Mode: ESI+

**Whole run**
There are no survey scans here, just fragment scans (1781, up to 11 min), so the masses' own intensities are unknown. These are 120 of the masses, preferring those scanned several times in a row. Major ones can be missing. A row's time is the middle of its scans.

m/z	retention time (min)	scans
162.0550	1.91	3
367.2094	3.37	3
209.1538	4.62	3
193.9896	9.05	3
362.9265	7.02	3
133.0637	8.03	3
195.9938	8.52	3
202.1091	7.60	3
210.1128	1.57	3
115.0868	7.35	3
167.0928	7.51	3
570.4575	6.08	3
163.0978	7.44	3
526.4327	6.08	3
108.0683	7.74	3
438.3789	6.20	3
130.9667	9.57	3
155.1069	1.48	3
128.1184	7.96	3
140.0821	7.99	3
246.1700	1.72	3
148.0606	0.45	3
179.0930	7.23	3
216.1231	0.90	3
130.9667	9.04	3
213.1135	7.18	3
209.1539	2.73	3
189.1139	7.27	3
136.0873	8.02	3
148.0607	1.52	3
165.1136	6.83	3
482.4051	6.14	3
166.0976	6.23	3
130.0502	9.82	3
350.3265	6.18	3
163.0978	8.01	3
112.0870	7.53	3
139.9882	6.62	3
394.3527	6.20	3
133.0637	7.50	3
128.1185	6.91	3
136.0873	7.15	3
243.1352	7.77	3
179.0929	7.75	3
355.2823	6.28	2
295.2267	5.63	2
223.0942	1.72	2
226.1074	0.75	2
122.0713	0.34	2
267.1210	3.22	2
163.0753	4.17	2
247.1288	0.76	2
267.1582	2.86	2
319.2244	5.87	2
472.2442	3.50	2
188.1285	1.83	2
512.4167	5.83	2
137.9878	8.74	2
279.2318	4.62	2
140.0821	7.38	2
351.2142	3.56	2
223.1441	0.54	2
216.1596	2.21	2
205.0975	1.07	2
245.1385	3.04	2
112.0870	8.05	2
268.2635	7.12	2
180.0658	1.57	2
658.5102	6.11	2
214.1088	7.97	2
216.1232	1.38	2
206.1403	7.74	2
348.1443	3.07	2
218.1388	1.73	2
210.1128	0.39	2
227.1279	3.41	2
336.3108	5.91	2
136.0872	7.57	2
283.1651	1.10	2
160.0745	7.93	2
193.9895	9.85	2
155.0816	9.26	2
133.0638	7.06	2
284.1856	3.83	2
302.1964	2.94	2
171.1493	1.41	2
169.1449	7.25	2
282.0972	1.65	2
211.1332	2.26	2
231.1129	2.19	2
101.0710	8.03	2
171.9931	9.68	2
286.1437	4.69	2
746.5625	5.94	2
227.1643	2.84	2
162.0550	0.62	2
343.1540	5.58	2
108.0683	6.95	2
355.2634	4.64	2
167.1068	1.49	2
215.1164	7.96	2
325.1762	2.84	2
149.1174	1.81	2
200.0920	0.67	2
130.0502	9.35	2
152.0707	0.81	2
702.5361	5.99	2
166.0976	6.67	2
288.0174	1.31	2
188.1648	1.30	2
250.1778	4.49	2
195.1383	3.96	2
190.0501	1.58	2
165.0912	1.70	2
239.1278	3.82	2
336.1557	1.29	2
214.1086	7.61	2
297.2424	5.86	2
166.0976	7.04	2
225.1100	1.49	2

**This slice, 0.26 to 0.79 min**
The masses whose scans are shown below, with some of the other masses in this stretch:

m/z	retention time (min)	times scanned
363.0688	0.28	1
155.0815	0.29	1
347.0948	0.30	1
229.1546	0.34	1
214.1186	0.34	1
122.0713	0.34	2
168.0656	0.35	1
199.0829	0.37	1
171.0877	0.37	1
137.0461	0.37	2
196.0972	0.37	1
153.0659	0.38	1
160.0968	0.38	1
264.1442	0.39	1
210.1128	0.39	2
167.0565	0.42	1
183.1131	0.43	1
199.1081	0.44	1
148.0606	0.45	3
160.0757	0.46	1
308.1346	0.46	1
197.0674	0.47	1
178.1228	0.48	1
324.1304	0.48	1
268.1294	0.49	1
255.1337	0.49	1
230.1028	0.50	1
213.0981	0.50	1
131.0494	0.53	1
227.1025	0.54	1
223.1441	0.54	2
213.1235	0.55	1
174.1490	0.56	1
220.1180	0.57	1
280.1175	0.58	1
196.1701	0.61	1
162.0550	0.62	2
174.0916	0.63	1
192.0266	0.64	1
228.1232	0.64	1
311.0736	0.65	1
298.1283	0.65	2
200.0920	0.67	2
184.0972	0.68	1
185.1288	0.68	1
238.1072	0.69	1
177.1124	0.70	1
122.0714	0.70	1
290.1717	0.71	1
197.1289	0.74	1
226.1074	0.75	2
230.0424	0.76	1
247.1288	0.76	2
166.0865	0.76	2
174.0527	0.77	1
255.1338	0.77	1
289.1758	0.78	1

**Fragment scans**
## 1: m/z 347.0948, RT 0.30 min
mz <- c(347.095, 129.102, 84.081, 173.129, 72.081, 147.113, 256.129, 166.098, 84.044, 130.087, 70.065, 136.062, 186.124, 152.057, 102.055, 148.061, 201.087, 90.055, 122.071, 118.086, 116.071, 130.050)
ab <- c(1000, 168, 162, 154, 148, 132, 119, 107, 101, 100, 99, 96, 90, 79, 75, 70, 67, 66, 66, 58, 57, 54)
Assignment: Small ions: 166.098 C8H12N3O+, 148.061 C5H10NO4+, 136.062 C5H6N5+, 130.087 C6H12NO2+, 130.050 C5H8NO3+, 129.102 C6H13N2O+, 122.071 C6H8N3+, 118.086 C5H12NO2+, 116.071 C5H10NO2+, 102.055 C4H8NO2+, 90.055 C3H8NO2+, 84.081 C5H10N+, 84.044 C4H6NO+, 72.081 C4H10N+, 70.065 C4H8N+. Formula: undetermined. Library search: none.

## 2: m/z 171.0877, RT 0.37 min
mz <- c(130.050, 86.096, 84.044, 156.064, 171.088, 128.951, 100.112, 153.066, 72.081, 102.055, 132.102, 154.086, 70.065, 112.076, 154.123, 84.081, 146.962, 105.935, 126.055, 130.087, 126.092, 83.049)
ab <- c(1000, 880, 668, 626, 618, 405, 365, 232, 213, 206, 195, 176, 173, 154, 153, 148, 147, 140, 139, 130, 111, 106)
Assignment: Best ion formula, uncertain: C6H11N4O2+.

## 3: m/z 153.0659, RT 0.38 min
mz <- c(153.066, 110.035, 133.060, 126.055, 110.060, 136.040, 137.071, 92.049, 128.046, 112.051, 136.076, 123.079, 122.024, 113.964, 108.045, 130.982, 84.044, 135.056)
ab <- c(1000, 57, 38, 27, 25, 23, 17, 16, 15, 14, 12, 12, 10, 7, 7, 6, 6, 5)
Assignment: Composition C7H9N2O2+; not identified further.

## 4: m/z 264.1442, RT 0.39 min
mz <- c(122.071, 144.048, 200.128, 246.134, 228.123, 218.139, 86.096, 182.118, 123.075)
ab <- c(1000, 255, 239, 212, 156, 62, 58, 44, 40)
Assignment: Best ion formula, uncertain: C11H22NO6+.

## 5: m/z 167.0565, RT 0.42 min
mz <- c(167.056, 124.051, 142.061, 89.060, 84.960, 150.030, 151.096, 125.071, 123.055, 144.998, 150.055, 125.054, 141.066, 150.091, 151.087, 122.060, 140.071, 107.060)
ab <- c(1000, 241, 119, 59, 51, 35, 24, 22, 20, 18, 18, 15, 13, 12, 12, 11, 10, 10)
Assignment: Ion C6H7N4O2+, likely [M+H]+ of C6H6N4O2; structure open. A better scan would help confirm this.
Possible structures for C6H6N4O2 [M+H]+ (probability):
- 3-Methylxanthine, Cn1c(=O)[nH]c(=O)c2[nH]cnc21 (23%)
- 7-methylxanthine, Cn1cnc2nc(O)nc(O)c21 (15%)
- O=c1[nH]c(=O)c2c([nH]1)=NCCN=2 (in silico) (4%)
- not listed (58%)
Annotated peaks:
- 124.051 C5H6N3O+ (loss of HNCO)
- 150.030 C6H4N3O2+ (loss of NH3)
- 167.056 precursor

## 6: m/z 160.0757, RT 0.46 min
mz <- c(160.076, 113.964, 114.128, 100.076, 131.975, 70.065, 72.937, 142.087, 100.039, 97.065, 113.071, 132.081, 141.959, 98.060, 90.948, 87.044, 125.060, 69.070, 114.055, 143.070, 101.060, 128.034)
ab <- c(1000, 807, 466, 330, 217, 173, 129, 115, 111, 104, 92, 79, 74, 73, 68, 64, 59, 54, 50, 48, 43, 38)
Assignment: Best ion formula, uncertain: C10H10NO+. The call may need more than this one scan. Some main peaks are unassigned, so the spectrum may be mixed.

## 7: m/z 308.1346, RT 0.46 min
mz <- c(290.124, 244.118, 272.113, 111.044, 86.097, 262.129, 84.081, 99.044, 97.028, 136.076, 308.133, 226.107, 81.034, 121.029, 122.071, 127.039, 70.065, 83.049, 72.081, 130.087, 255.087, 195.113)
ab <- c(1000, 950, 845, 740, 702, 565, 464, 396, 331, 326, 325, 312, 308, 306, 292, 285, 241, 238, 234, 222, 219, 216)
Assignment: Ion C12H22NO8+, likely [M+H]+ of C12H21NO8; structure open.
Annotated peaks:
- 70.065 C4H8N+
- 72.081 C4H10N+
- 81.034 C5H5O+
- 83.049 C5H7O+
- 84.081 C5H10N+
- 86.097 C5H12N+
- 97.028 C5H5O2+
- 99.044 C5H7O2+
- 111.044 C6H7O2+ (loss of C6H15NO6)
- 121.029 C7H5O2+
- 127.039 C6H7O3+ (loss of C6H15NO5)
- 130.087 C6H12NO2+ (loss of C6H10O6)
- 136.076 C8H10NO+
- 226.107 C11H16NO4+
- 244.118 C11H18NO5+ (loss of CH2O2 + H2O)
- 255.087 C12H15O6+ (loss of 2 H2O + NH3)
- 262.129 C11H20NO6+ (loss of CH2O2)
- 272.113 C12H18NO6+ (loss of 2 H2O)
- 290.124 C12H20NO7+ (loss of H2O)
- 308.133 precursor

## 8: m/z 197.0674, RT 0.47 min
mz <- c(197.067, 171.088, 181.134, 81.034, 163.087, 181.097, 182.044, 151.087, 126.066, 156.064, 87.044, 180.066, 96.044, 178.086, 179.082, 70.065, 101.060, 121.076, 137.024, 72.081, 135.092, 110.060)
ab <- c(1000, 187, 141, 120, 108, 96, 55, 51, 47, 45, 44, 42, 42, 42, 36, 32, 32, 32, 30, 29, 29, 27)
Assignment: Best ion formula, uncertain: C7H9N4O3+. A better scan would help confirm this.

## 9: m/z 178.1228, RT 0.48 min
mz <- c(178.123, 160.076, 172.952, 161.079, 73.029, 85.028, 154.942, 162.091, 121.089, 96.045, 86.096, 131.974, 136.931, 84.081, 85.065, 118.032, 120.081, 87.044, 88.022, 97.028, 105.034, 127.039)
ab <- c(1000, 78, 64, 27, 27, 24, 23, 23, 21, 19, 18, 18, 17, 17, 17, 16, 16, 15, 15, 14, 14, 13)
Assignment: Best ion formula, uncertain: C11H16NO+.

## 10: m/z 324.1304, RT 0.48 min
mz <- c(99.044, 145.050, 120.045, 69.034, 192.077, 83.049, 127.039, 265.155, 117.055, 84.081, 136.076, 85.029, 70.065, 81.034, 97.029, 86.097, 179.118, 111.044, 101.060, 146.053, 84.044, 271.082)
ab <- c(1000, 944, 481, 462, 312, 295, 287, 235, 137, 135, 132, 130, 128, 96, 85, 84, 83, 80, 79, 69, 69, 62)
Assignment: Best ion formula, uncertain: C12H22NO9+.
Annotated peaks:
- 69.034 C4H5O+
- 81.034 C5H5O+
- 83.049 C5H7O+
- 85.029 C4H5O2+
- 97.029 C5H5O2+
- 99.044 C5H7O2+
- 101.060 C5H9O2+
- 111.044 C6H7O2+
- 117.055 C5H9O3+
- 127.039 C6H7O3+ (loss of C6H15NO6)
- 145.050 C6H9O4+ (loss of C6H13NO5)
- 271.082 C12H15O7+ (loss of 2 H2O + NH3)

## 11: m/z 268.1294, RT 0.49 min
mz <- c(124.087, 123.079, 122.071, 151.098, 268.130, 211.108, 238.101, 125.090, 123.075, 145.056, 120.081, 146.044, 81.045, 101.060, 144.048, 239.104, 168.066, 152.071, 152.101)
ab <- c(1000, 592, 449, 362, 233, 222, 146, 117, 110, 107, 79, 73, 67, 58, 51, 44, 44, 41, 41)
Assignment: Best ion formula, uncertain: C12H18N3O4+.
Annotated peaks:
- 81.045 C4H5N2+ (loss of C8H13NO4)
- 101.060 C5H9O2+ (loss of C7H9N3O2)
- 120.081 C8H10N+ (loss of C4H8N2O4)
- 122.071 C6H8N3+ (loss of C6H10O4)
- 123.079 C6H9N3+•
- 124.087 C6H10N3+ (loss of C6H8O4)
- 152.071 C8H10NO2+ (loss of C4H8N2O2)
- 168.066 C8H10NO3+ (loss of C4H8N2O)
- 211.108 C10H15N2O3+ (loss of C2H3NO)
- 268.130 precursor

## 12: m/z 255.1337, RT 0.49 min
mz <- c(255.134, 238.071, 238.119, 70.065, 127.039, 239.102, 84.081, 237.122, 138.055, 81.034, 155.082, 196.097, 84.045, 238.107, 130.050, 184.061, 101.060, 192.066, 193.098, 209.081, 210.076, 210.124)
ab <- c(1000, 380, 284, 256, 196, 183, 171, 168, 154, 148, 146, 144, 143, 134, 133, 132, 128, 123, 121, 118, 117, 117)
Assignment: Best ion formula, uncertain: C12H19N2O4+. This ion alone may not settle the call.
Annotated peaks:
- 70.065 C4H8N+ (loss of C8H11NO4)
- 81.034 C5H5O+ (loss of C7H14N2O3)
- 84.045 C4H6NO+ (loss of C8H13NO3)
- 84.081 C5H10N+ (loss of C7H9NO4)
- 101.060 C5H9O2+ (loss of C7H10N2O2)
- 127.039 C6H7O3+ (loss of C6H12N2O)
- 130.050 C5H8NO3+ (loss of C7H11NO)
- 138.055 C7H8NO2+ (loss of C5H11NO2)
- 155.082 C7H11N2O2+ (loss of C5H8O2)
- 184.061 C8H10NO4+ (loss of C4H9N)
- 192.066 C10H10NO3+
- 193.098 C10H13N2O2+ (loss of C2H6O2)
- 196.097 C10H14NO3+ (loss of C2H5NO)
- 209.081 C11H13O4+ (loss of CH6N2)
- 210.076 C10H12NO4+ (loss of C2H7N)
- 238.107 C12H16NO4+ (loss of NH3)
- 239.102 C11H15N2O4+ (loss of CH4)
- 255.134 precursor

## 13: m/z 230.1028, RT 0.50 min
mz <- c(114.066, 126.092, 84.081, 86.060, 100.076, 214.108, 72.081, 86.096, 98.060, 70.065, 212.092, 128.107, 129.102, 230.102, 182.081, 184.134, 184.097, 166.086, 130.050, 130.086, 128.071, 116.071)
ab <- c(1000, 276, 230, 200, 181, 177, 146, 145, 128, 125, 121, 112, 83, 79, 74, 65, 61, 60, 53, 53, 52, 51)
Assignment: Best ion formula, uncertain: C10H16NO5+.
Annotated peaks:
- 70.065 C4H8N+ (loss of C6H8O5)
- 72.081 C4H10N+ (loss of C6H6O5)
- 84.081 C5H10N+ (loss of C5H6O5)
- 86.060 C4H8NO+ (loss of C6H8O4)
- 86.096 C5H12N+ (loss of C5H4O5)
- 98.060 C5H8NO+ (loss of C5H8O4)
- 100.076 C5H10NO+ (loss of C5H6O4)
- 126.092 C7H12NO+ (loss of C3H4O4)
- 128.071 C6H10NO2+ (loss of C4H6O3)
- 128.107 C7H14NO+ (loss of C3H2O4)
- 130.050 C5H8NO3+ (loss of C5H8O2)
- 130.086 C6H12NO2+ (loss of C4H4O3)
- 166.086 C9H12NO2+ (loss of CH2O2 + H2O)
- 182.081 C9H12NO3+ (loss of CH4O2)
- 184.097 C9H14NO3+ (loss of CH2O2)
- 212.092 C10H14NO4+ (loss of H2O)
- 230.102 precursor

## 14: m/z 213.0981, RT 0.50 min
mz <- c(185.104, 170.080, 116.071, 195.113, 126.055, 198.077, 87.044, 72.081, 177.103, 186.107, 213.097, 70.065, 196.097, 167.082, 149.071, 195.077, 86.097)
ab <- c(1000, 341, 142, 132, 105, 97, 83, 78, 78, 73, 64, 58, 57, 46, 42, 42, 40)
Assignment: Tentatively CN(C=O)c1c(N)n(C)c(=O)n(C)c1=O (C8H12N4O3, [M+H]+).
Possible structures for C8H12N4O3 [M+H]+ (probability):
- CN(C=O)c1c(N)n(C)c(=O)n(C)c1=O (62%)
- not listed (38%)
Annotated peaks:
- 70.065 C4H8N+ (loss of C4H5N3O3)
- 72.081 C4H10N+ (loss of C4H3N3O3)
- 86.097 C5H12N+ (loss of C3HN3O3)
- 87.044 C4H7O2+ (loss of C4H6N4O)
- 116.071 C5H10NO2+ (loss of C3H3N3O)
- 126.055 C6H8NO2+ (loss of C2H5N3O)
- 170.080 C6H10N4O2+•
- 185.104 C7H13N4O2+ (loss of CO)
- 213.097 precursor

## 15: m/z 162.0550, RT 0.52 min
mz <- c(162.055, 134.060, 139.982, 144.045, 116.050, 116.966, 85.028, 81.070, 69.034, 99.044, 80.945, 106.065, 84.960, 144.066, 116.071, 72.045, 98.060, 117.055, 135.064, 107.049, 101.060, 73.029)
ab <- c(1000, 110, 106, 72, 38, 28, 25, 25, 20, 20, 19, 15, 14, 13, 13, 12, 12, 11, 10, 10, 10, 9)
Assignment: Ion C9H8NO2+, likely [M+H]+ of C9H7NO2; structure open.
Annotated peaks:
- 69.034 C4H5O+ (loss of C5H3NO)
- 73.029 C3H5O2+ (loss of C6H3N)
- 85.028 C4H5O2+ (loss of C5H3N)
- 106.065 C7H8N+ (loss of C2O2)
- 107.049 C7H7O+ (loss of C2HNO)
- 116.050 C8H6N+ (loss of CH2O2)
- 134.060 C8H8NO+ (loss of CO)
- 144.045 C9H6NO+ (loss of H2O)
- 162.055 precursor

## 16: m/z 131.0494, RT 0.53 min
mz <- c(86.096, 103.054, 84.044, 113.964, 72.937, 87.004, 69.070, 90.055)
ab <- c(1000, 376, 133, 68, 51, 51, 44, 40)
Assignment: Neutral losses: CO to 103.054. Small ions: 103.054 C8H7+. Formula: undetermined. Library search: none.

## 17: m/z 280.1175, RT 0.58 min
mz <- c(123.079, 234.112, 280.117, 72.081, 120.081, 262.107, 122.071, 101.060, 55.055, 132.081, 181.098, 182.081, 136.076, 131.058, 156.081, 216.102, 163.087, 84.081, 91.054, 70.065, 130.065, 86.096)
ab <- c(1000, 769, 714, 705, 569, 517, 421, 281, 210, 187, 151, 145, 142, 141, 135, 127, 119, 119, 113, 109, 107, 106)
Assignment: Composition C14H18NO5+; not identified further.
Annotated peaks:
- 55.055 C4H7+
- 70.065 C4H8N+
- 72.081 C4H10N+
- 84.081 C5H10N+ (loss of C9H8O5)
- 86.096 C5H12N+ (loss of C9H6O5)
- 91.054 C7H7+ (loss of C7H11NO5)
- 101.060 C5H9O2+ (loss of C9H9NO3)
- 120.081 C8H10N+ (loss of C6H8O5)
- 130.065 C9H8N+ (loss of C5H10O5)
- 132.081 C9H10N+ (loss of C5H8O5)
- 136.076 C8H10NO+ (loss of C6H8O4)
- 156.081 C11H10N+ (loss of C3H8O5)
- 182.081 C9H12NO3+ (loss of C5H6O2)
- 216.102 C13H14NO2+ (loss of CH2O2 + H2O)
- 234.112 C13H16NO3+ (loss of CH2O2)
- 262.107 C14H16NO4+ (loss of H2O)
- 280.117 precursor

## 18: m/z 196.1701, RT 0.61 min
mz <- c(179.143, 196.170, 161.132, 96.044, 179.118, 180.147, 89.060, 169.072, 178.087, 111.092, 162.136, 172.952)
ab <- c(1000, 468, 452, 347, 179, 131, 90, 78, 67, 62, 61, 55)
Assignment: Best ion formula, uncertain: C12H22NO+.
Possible structures for C12H21NO [M+H]+ (probability):
- 3-Amino-5,7-dimethyl-1-adamantanol, CC12CC3(C)CC(N)(C1)CC(O)(C2)C3 (14%)
- 3-(1-aminoethyl)adamantan-1-ol, CC(N)C12CC3CC(CC(O)(C3)C1)C2 (8%)
- not listed (78%)
Annotated peaks:
- 96.044 C5H6NO+ (loss of C7H16)
- 161.132 C12H17+ (loss of H2O + NH3)
- 179.143 C12H19O+ (loss of NH3)
- 196.170 precursor

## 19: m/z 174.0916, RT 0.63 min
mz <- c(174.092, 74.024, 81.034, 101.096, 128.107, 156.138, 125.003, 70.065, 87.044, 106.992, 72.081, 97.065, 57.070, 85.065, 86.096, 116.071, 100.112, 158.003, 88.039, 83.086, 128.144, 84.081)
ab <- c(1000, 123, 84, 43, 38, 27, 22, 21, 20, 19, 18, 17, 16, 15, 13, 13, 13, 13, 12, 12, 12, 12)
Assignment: Best ion formula, uncertain: C11H12NO+. A better scan would help confirm this.

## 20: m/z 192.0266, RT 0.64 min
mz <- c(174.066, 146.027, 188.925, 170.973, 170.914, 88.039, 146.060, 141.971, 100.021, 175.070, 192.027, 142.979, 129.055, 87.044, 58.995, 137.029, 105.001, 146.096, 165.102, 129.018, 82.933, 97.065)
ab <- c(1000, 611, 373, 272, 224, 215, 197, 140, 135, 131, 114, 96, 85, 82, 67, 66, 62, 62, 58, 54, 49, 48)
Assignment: Composition C7H7NNaO4+; not identified further. This ion alone may not settle the call. Some main peaks are unassigned, so the spectrum may be mixed.

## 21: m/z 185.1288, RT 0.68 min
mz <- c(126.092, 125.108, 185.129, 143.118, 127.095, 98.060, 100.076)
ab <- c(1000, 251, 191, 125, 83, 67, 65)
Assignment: Ion C9H17N2O2+, likely [M+H]+ of C9H16N2O2; structure open.
Possible structures for C9H16N2O2 [M+H]+ (probability):
- N-[3-(2-oxopyrrolidin-1-yl)propyl]acetamide, CC(=O)NCCCN1CCCC1=O (44%)
- not listed (56%)
Annotated peaks:
- 98.060 C5H8NO+ (loss of C4H9NO)
- 100.076 C5H10NO+ (loss of C4H7NO)
- 125.108 C7H13N2+ (loss of C2H4O2)
- 126.092 C7H12NO+ (loss of C2H5NO)
- 143.118 C7H15N2O+ (loss of C2H2O)
- 185.129 precursor

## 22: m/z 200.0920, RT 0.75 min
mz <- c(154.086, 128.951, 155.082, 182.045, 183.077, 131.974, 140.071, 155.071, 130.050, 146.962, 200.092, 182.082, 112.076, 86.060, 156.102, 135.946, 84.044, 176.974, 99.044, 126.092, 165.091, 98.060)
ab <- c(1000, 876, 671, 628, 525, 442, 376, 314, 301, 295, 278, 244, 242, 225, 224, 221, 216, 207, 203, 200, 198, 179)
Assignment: Best ion formula, uncertain: C9H14NO4+.

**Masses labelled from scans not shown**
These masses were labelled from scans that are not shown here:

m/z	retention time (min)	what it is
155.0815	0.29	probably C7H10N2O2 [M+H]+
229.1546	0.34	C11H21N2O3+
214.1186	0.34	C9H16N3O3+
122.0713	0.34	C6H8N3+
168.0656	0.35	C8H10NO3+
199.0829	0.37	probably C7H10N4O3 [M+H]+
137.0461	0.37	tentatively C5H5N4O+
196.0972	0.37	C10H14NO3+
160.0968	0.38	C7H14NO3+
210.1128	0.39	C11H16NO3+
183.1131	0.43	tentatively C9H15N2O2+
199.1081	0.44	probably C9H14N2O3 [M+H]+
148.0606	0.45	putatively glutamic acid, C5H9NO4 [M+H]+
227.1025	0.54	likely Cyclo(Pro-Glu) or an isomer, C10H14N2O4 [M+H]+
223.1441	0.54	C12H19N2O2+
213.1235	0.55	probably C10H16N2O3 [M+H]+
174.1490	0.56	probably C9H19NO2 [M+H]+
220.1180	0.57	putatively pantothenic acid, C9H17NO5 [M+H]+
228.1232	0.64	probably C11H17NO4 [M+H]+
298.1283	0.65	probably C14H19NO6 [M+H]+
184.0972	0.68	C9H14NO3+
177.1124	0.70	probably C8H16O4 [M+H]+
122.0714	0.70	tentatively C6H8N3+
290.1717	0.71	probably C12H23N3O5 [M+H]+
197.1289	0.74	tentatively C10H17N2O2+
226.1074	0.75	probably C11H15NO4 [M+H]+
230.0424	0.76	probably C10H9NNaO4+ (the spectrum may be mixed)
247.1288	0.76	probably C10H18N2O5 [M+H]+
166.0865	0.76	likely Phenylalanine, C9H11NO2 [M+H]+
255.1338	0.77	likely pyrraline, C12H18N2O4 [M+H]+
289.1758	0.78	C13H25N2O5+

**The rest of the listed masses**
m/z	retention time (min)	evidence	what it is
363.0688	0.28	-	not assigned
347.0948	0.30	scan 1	not assigned
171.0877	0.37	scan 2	tentatively C6H11N4O2+
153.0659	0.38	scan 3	probably C7H9N2O2+
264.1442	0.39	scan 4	tentatively C11H22NO6+
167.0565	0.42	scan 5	probably C6H6N4O2 [M+H]+
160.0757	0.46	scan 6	tentatively C10H10NO+ (the spectrum may be mixed)
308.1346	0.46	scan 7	probably C12H21NO8 [M+H]+
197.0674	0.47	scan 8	tentatively C7H9N4O3+
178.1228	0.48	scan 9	tentatively C11H16NO+
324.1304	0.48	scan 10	tentatively C12H22NO9+
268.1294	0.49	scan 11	tentatively C12H18N3O4+
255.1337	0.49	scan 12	tentatively C12H19N2O4+
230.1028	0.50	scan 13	tentatively C10H16NO5+
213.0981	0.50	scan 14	tentatively CN(C=O)c1c(N)n(C)c(=O)n(C)c1=O, C8H12N4O3 [M+H]+
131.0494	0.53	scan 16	not assigned
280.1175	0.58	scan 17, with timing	probably [M+H-H2O]+ of the molecule that gives 298.1283 (C14H19NO6)
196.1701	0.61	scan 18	tentatively C12H22NO+
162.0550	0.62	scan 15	probably C9H7NO2 [M+H]+
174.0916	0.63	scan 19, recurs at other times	tentatively C11H12NO+ (perhaps background, or a peak's tail)
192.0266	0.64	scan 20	probably C7H7NNaO4+ (the spectrum may be mixed)
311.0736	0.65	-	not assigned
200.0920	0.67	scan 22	tentatively C9H14NO4+
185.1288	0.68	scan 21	probably C9H16N2O2 [M+H]+
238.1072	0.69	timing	probably [M+H-NH3]+ of the molecule that gives 255.1338 (likely pyrraline)
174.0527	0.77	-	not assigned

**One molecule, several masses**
- At 0.65 min, 2 masses probably come from one molecule, C14H19NO6: 298.1283 [M+H]+ and 280.1175 [M+H-H2O]+.
- At 0.77 min, 2 masses probably come from one molecule, likely pyrraline (C12H18N2O4): 255.1338 [M+H]+ and 238.1072 [M+H-NH3]+.